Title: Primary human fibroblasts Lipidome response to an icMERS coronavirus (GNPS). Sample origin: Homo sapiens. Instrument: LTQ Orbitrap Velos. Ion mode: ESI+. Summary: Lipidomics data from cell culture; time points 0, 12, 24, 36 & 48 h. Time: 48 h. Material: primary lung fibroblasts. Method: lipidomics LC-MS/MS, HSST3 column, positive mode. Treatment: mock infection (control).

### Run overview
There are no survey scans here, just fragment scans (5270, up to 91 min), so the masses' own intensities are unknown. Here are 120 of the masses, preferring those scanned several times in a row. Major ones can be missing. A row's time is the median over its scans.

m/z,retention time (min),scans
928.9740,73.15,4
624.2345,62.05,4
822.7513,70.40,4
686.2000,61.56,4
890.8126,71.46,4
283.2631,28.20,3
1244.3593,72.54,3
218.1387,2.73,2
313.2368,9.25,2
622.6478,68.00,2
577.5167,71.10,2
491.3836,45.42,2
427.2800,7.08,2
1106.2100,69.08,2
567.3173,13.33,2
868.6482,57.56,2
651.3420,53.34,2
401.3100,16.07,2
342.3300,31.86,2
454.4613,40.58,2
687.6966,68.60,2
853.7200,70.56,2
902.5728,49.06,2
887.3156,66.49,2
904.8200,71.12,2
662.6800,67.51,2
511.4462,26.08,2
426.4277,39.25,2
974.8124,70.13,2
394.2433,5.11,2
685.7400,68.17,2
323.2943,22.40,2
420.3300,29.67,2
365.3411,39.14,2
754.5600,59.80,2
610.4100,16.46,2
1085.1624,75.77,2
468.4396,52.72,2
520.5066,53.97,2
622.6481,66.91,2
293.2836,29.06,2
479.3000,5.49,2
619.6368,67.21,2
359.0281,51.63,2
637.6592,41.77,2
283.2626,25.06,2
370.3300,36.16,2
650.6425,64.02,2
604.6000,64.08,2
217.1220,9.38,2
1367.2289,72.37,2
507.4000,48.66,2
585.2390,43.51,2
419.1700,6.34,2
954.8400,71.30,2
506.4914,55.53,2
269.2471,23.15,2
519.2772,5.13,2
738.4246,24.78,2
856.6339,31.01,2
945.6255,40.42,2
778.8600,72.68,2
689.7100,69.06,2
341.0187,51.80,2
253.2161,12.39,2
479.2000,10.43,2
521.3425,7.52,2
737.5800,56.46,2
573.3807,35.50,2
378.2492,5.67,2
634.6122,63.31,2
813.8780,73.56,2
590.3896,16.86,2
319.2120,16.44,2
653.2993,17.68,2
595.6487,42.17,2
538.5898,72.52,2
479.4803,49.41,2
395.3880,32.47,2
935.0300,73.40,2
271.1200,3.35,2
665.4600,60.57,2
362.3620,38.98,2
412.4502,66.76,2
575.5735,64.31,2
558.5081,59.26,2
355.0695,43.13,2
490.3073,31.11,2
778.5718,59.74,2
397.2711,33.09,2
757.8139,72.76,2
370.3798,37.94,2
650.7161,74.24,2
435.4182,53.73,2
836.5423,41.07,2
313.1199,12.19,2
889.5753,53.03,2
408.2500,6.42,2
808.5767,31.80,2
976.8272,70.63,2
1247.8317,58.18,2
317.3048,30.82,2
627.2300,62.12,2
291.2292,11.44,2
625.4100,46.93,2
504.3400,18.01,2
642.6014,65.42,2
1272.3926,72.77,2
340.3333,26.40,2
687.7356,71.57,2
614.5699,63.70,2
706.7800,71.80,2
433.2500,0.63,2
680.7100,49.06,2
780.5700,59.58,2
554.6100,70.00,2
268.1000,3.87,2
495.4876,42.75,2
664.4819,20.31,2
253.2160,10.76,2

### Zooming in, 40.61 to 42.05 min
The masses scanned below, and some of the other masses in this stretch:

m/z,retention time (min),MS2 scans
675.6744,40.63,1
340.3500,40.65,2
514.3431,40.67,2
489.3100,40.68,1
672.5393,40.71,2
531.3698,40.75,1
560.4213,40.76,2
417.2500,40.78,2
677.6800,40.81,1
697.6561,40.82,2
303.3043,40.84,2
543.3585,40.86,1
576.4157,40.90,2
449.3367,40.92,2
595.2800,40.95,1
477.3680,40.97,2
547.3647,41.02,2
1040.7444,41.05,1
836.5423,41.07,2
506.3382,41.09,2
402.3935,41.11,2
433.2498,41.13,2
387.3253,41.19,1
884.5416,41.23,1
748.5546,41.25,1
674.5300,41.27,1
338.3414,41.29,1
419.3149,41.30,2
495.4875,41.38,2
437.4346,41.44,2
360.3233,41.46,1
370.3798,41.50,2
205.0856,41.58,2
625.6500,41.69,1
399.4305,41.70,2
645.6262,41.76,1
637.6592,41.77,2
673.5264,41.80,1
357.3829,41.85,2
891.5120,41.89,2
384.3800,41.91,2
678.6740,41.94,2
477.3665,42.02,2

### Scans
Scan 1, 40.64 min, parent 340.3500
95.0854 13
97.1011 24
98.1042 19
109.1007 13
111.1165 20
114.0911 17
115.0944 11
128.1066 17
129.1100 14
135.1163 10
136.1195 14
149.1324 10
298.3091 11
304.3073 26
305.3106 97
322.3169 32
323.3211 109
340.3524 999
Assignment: Low-mass fragments fit 135.1163 C10H15+, 111.1165 C8H15+, 109.1007 C8H13+, 97.1011 C7H13+, 95.0854 C7H11+.

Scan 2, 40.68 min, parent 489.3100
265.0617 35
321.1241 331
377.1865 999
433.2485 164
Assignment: C29H46O4P+; most likely C29H45O4P as [M+H]+. No structure assigned. (p = 0.92).
Ranked candidates for C29H45O4P [M+H]+:
- 20% bis(2,4-ditert-butylphenyl) methyl phosphate, COP(=O)(Oc1ccc(C(C)(C)C)cc1C(C)(C)C)Oc1ccc(C(C)(C)C)cc1C(C)(C)C
- 80% not listed
Peak assignments:
- m/z 321.1241 C17H22O4P+
- m/z 377.1865 C21H30O4P+
- m/z 433.2485 C25H38O4P+ (loss of C4H8)

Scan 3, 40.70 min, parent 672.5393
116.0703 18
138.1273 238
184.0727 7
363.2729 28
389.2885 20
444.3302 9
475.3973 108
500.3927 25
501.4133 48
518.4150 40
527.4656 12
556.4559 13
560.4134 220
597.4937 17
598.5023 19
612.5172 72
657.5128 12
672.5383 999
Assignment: Losses from the precursor: C2H4O2 to 612.5172. Tentative formulas, best first: C38H74NO8+ 0.52. Top candidate: [M+H]+ of C38H73NO8. If C38H74NO8+: fragments: 612.5172 C36H70NO6+, 598.5023 C35H68NO6+, 560.4134 C30H58NO8+, 556.4559 C32H62NO6+, 527.4656 C32H63O5+, 501.4133 C29H57O6+, 500.3927 C28H54NO6+, 475.3973 C27H55O6+, 389.2885 C21H41O6+, 363.2729 C19H39O6+, 138.1273 C9H16N+, 116.0703 C5H10NO2+.

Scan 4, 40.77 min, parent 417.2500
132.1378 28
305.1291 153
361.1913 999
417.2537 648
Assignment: Tentative composition C23H29N8+. A better scan would help confirm this.

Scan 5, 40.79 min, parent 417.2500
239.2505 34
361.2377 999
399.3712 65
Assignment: Tentative composition C23H29N8+.

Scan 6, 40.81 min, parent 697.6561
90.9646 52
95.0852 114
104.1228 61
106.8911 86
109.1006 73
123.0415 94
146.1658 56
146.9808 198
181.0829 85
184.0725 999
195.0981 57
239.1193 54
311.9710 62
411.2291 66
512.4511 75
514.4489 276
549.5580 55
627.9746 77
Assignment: Low-mass fragments fit 146.1658 C7H20N3+, 109.1006 C8H13+, 95.0852 C7H11+.

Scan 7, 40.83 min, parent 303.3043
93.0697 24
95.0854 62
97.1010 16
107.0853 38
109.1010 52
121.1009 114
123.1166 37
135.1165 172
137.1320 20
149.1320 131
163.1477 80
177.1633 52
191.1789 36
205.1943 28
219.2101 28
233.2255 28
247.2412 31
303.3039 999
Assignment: Ion formula C22H39+; adduct and structure open. (p = 1.00).
Ranked candidates for C22H38 [M+H]+:
- 11% CCC=CCC=CCC=CCC=CCCCCCCCCC (in silico)
- 89% not listed
Peak assignments:
- m/z 93.0697 C7H9+
- m/z 95.0854 C7H11+
- m/z 97.1010 C7H13+
- m/z 107.0853 C8H11+
- m/z 109.1010 C8H13+
- m/z 121.1009 C9H13+
- m/z 123.1166 C9H15+
- m/z 135.1165 C10H15+
- m/z 137.1320 C10H17+
- m/z 149.1320 C11H17+
- m/z 163.1477 C12H19+
- m/z 177.1633 C13H21+
- m/z 191.1789 C14H23+
- m/z 205.1943 C15H25+ (loss of C7H14)
- m/z 219.2101 C16H27+ (loss of C6H12)
- m/z 233.2255 C17H29+ (loss of C5H10)
- m/z 247.2412 C18H31+ (loss of C4H8)
- m/z 303.3039 C22H39+ (precursor)

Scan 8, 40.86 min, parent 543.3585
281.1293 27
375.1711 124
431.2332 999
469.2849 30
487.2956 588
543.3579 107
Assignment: C33H52O4P+; most likely C33H51O4P as [M+H]+. No structure assigned. (p = 0.91).
Peak assignments:
- m/z 375.1711 C21H28O4P+
- m/z 431.2332 C25H36O4P+
- m/z 487.2956 C29H44O4P+ (loss of C4H8)
- m/z 543.3579 C33H52O4P+ (precursor)

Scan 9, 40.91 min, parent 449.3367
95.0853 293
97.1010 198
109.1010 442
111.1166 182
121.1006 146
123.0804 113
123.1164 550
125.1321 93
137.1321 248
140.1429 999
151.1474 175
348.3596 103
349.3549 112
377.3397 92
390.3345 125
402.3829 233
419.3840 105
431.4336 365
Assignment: Low-mass fragments fit 151.1474 C11H19+, 140.1429 C9H18N+, 137.1321 C10H17+, 125.1321 C9H17+, 123.1164 C9H15+, 121.1006 C9H13+, 111.1166 C8H15+, 109.1010 C8H13+, 97.1010 C7H13+, 95.0853 C7H11+. Tentative formulas, best first: C26H45N2O4+ 0.33.

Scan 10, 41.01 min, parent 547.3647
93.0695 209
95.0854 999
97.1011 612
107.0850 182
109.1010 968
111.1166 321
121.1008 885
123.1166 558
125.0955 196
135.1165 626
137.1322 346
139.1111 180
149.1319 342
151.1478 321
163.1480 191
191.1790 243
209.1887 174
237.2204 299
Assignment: Low-mass fragments fit 163.1480 C12H19+, 151.1478 C11H19+, 149.1319 C11H17+, 137.1322 C10H17+, 135.1165 C10H15+, 123.1166 C9H15+, 121.1008 C9H13+, 111.1166 C8H15+, 109.1010 C8H13+, 107.0850 C8H11+, 97.1011 C7H13+, 95.0854 C7H11+, 93.0695 C7H9+. Tentative formulas, best first: C32H51O7+ 0.22.

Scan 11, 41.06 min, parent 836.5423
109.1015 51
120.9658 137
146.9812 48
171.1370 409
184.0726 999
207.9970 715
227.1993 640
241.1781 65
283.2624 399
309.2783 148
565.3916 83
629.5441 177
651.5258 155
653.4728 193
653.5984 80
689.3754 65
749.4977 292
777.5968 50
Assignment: A weak lead: PS 40:6, C46H78NO10P, [M+H]+. (p = 0.68).
Peak assignments:
- m/z 109.1015 C8H13+
- m/z 171.1370 C10H19O2+
- m/z 184.0726 C5H15NO4P+
- m/z 227.1993 C14H27O2+
- m/z 241.1781 C14H25O3+
- m/z 283.2624 C18H35O2+
- m/z 309.2783 C20H37O2+

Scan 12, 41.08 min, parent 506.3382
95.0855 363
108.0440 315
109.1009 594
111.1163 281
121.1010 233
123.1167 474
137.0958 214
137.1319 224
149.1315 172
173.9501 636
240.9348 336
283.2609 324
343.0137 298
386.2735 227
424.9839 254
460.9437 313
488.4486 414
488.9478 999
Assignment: Low-mass fragments fit 137.1319 C10H17+, 123.1167 C9H15+, 121.1010 C9H13+, 111.1163 C8H15+, 109.1009 C8H13+, 95.0855 C7H11+.

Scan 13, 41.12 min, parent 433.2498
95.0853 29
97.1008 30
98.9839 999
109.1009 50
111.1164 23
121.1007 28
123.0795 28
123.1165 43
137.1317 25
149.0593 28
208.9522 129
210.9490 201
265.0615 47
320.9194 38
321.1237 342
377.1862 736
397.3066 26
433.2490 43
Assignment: Losses from the precursor: C4H8 to 377.1862. Low-mass fragments fit 109.1009 C8H13+. Tentative formulas, best first: C25H38O4P+ 0.11.

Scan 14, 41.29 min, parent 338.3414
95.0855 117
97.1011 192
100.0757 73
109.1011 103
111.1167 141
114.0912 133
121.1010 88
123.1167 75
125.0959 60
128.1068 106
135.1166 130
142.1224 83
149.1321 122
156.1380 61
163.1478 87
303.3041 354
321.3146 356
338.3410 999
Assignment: C22H44NO+; most likely C22H43NO as [M+H]+. No structure assigned. (p = 0.97). Class: Fatty Acyls.
Peak assignments:
- m/z 95.0855 C7H11+
- m/z 97.1011 C7H13+
- m/z 100.0757 C5H10NO+
- m/z 109.1011 C8H13+
- m/z 111.1167 C8H15+
- m/z 114.0912 C6H12NO+
- m/z 121.1010 C9H13+
- m/z 123.1167 C9H15+
- m/z 125.0959 C8H13O+
- m/z 128.1068 C7H14NO+
- m/z 135.1166 C10H15+
- m/z 142.1224 C8H16NO+
- m/z 149.1321 C11H17+
- m/z 156.1380 C9H18NO+
- m/z 163.1478 C12H19+
- m/z 303.3041 C22H39+ (loss of H2O + NH3)
- m/z 321.3146 C22H41O+ (loss of NH3)
- m/z 338.3410 C22H44NO+ (precursor)

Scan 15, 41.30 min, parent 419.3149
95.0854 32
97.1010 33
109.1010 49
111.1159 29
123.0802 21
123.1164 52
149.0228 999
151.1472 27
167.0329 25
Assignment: C26H43O4+; most likely C26H42O4 as [M+H]+. No structure assigned. (p = 0.95).
Peak assignments:
- m/z 109.1010 C8H13+
- m/z 123.1164 C9H15+
- m/z 149.0228 C8H5O3+

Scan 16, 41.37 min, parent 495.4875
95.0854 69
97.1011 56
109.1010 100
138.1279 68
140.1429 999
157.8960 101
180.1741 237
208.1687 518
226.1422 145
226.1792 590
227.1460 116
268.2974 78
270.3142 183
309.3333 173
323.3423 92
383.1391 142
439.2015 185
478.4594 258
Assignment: Tentative composition C31H63N2O2+. (p = 0.59).
Peak assignments:
- m/z 95.0854 C7H11+
- m/z 97.1011 C7H13+
- m/z 109.1010 C8H13+
- m/z 138.1279 C9H16N+
- m/z 140.1429 C9H18N+
- m/z 180.1741 C12H22N+
- m/z 208.1687 C13H22NO+
- m/z 226.1792 C13H24NO2+
- m/z 268.2974 C18H38N+
- m/z 270.3142 C18H40N+
- m/z 323.3423 C21H43N2+
- m/z 478.4594 C31H60NO2+ (loss of NH3)

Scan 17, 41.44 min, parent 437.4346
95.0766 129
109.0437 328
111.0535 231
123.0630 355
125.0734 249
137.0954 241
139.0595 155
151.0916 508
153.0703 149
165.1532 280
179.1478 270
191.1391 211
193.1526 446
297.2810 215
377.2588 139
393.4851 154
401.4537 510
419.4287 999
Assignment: Ion formula C29H57O2+; adduct and structure open. A better scan would help confirm this. Much of the strong signal is not assigned to this ion.

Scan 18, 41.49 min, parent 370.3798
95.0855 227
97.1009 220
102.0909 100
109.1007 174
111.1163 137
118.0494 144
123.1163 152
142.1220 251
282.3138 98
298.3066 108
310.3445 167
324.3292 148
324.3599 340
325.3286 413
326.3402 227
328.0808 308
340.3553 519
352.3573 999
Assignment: Low-mass fragments fit 123.1163 C9H15+, 118.0494 C4H8NO3+, 111.1163 C8H15+, 109.1007 C8H13+, 97.1009 C7H13+, 95.0855 C7H11+.

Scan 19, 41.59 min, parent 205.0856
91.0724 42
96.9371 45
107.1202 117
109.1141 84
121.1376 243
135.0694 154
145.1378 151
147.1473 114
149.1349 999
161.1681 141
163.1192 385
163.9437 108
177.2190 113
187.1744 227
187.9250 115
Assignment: Ion formula C12H13O3+; adduct and structure open. A better scan would help confirm this. Much of the strong signal is not assigned to this ion.

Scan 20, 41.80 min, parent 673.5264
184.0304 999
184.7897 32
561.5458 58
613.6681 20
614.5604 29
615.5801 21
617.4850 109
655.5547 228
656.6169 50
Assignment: Tentative formulas, best first: C37H74N2O6P+ 0.08.

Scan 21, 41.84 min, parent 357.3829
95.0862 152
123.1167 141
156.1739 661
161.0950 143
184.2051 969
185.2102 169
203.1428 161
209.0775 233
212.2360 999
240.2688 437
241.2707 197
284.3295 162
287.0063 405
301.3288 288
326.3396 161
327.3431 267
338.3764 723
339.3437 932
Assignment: Losses from the precursor: CH5N to 326.3396. Low-mass fragments fit 156.1739 C10H22N+, 123.1167 C9H15+, 95.0862 C7H11+.

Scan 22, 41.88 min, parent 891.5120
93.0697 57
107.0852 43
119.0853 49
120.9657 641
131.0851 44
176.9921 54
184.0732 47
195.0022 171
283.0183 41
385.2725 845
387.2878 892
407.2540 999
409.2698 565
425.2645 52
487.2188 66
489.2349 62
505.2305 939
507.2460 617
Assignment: C50H77NaO10P+; most likely C50H77O10P as [M+Na]+. No structure assigned. (p = 0.80). Class: Glycerophospholipids.
Peak assignments:
- m/z 93.0697 C7H9+
- m/z 107.0852 C8H11+
- m/z 119.0853 C9H11+
- m/z 131.0851 C10H11+
- m/z 176.9921 C3H7NaO5P+
- m/z 195.0022 C3H9NaO6P+

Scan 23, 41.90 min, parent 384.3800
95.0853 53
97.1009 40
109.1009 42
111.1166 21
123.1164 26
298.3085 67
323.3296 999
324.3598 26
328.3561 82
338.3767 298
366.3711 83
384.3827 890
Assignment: C24H50NO2+; most likely C24H49NO2 as [M+H]+. No structure assigned. (p = 0.96).
Peak assignments:
- m/z 95.0853 C7H11+
- m/z 97.1009 C7H13+
- m/z 109.1009 C8H13+
- m/z 298.3085 C19H40NO+ (loss of C5H10O)
- m/z 323.3296 C22H43O+ (loss of C2H7NO)
- m/z 328.3561 C21H46NO+ (loss of C3H4O)
- m/z 338.3767 C23H48N+ (loss of CH2O2)
- m/z 366.3711 C24H48NO+ (loss of H2O)
- m/z 384.3827 C24H50NO2+ (precursor)

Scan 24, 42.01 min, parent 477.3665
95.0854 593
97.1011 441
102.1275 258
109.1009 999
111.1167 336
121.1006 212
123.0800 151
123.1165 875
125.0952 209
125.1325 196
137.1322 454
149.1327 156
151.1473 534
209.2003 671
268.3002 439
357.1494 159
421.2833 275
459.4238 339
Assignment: Low-mass fragments fit 149.1327 C11H17+, 137.1322 C10H17+, 125.1325 C9H17+, 123.1165 C9H15+, 121.1006 C9H13+, 111.1167 C8H15+, 109.1009 C8H13+, 102.1275 C6H16N+, 97.1011 C7H13+, 95.0854 C7H11+. Tentative formulas, best first: C28H49N2O4+ 0.39.

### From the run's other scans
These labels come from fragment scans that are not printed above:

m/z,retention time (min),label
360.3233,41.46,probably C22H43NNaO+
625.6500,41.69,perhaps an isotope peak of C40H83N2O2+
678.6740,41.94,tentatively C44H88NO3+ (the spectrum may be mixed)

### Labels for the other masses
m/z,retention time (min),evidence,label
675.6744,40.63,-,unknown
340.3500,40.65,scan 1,unknown
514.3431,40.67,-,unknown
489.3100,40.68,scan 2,probably C29H45O4P [M+H]+
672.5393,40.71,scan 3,unknown
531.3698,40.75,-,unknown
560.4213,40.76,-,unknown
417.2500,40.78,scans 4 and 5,tentatively C23H29N8+
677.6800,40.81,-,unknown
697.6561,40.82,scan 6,unknown
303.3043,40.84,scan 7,C22H39+
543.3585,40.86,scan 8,probably C33H51O4P [M+H]+
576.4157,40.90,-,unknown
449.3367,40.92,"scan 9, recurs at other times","unknown (perhaps background, or a peak's tail)"
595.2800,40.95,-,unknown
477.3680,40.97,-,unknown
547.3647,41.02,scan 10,unknown
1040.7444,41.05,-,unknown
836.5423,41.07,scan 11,"tentatively PS 40:6, C46H78NO10P [M+H]+"
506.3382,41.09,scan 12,unknown
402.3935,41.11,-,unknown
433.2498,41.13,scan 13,unknown
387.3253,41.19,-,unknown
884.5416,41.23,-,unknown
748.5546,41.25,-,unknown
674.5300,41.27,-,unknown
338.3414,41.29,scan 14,probably C22H43NO [M+H]+
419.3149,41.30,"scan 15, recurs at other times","probably C26H42O4 [M+H]+ (perhaps background, or a peak's tail)"
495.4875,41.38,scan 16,tentatively C31H63N2O2+
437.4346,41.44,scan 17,probably C29H57O2+ (the spectrum may be mixed)
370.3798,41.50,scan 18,unknown
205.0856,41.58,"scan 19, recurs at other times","probably C12H13O3+ (the spectrum may be mixed) (perhaps background, or a peak's tail)"
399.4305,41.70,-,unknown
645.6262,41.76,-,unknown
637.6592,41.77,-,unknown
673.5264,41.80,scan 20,unknown
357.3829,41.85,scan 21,unknown
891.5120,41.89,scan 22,probably C50H77O10P [M+Na]+
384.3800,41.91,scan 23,probably C24H49NO2 [M+H]+
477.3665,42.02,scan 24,unknown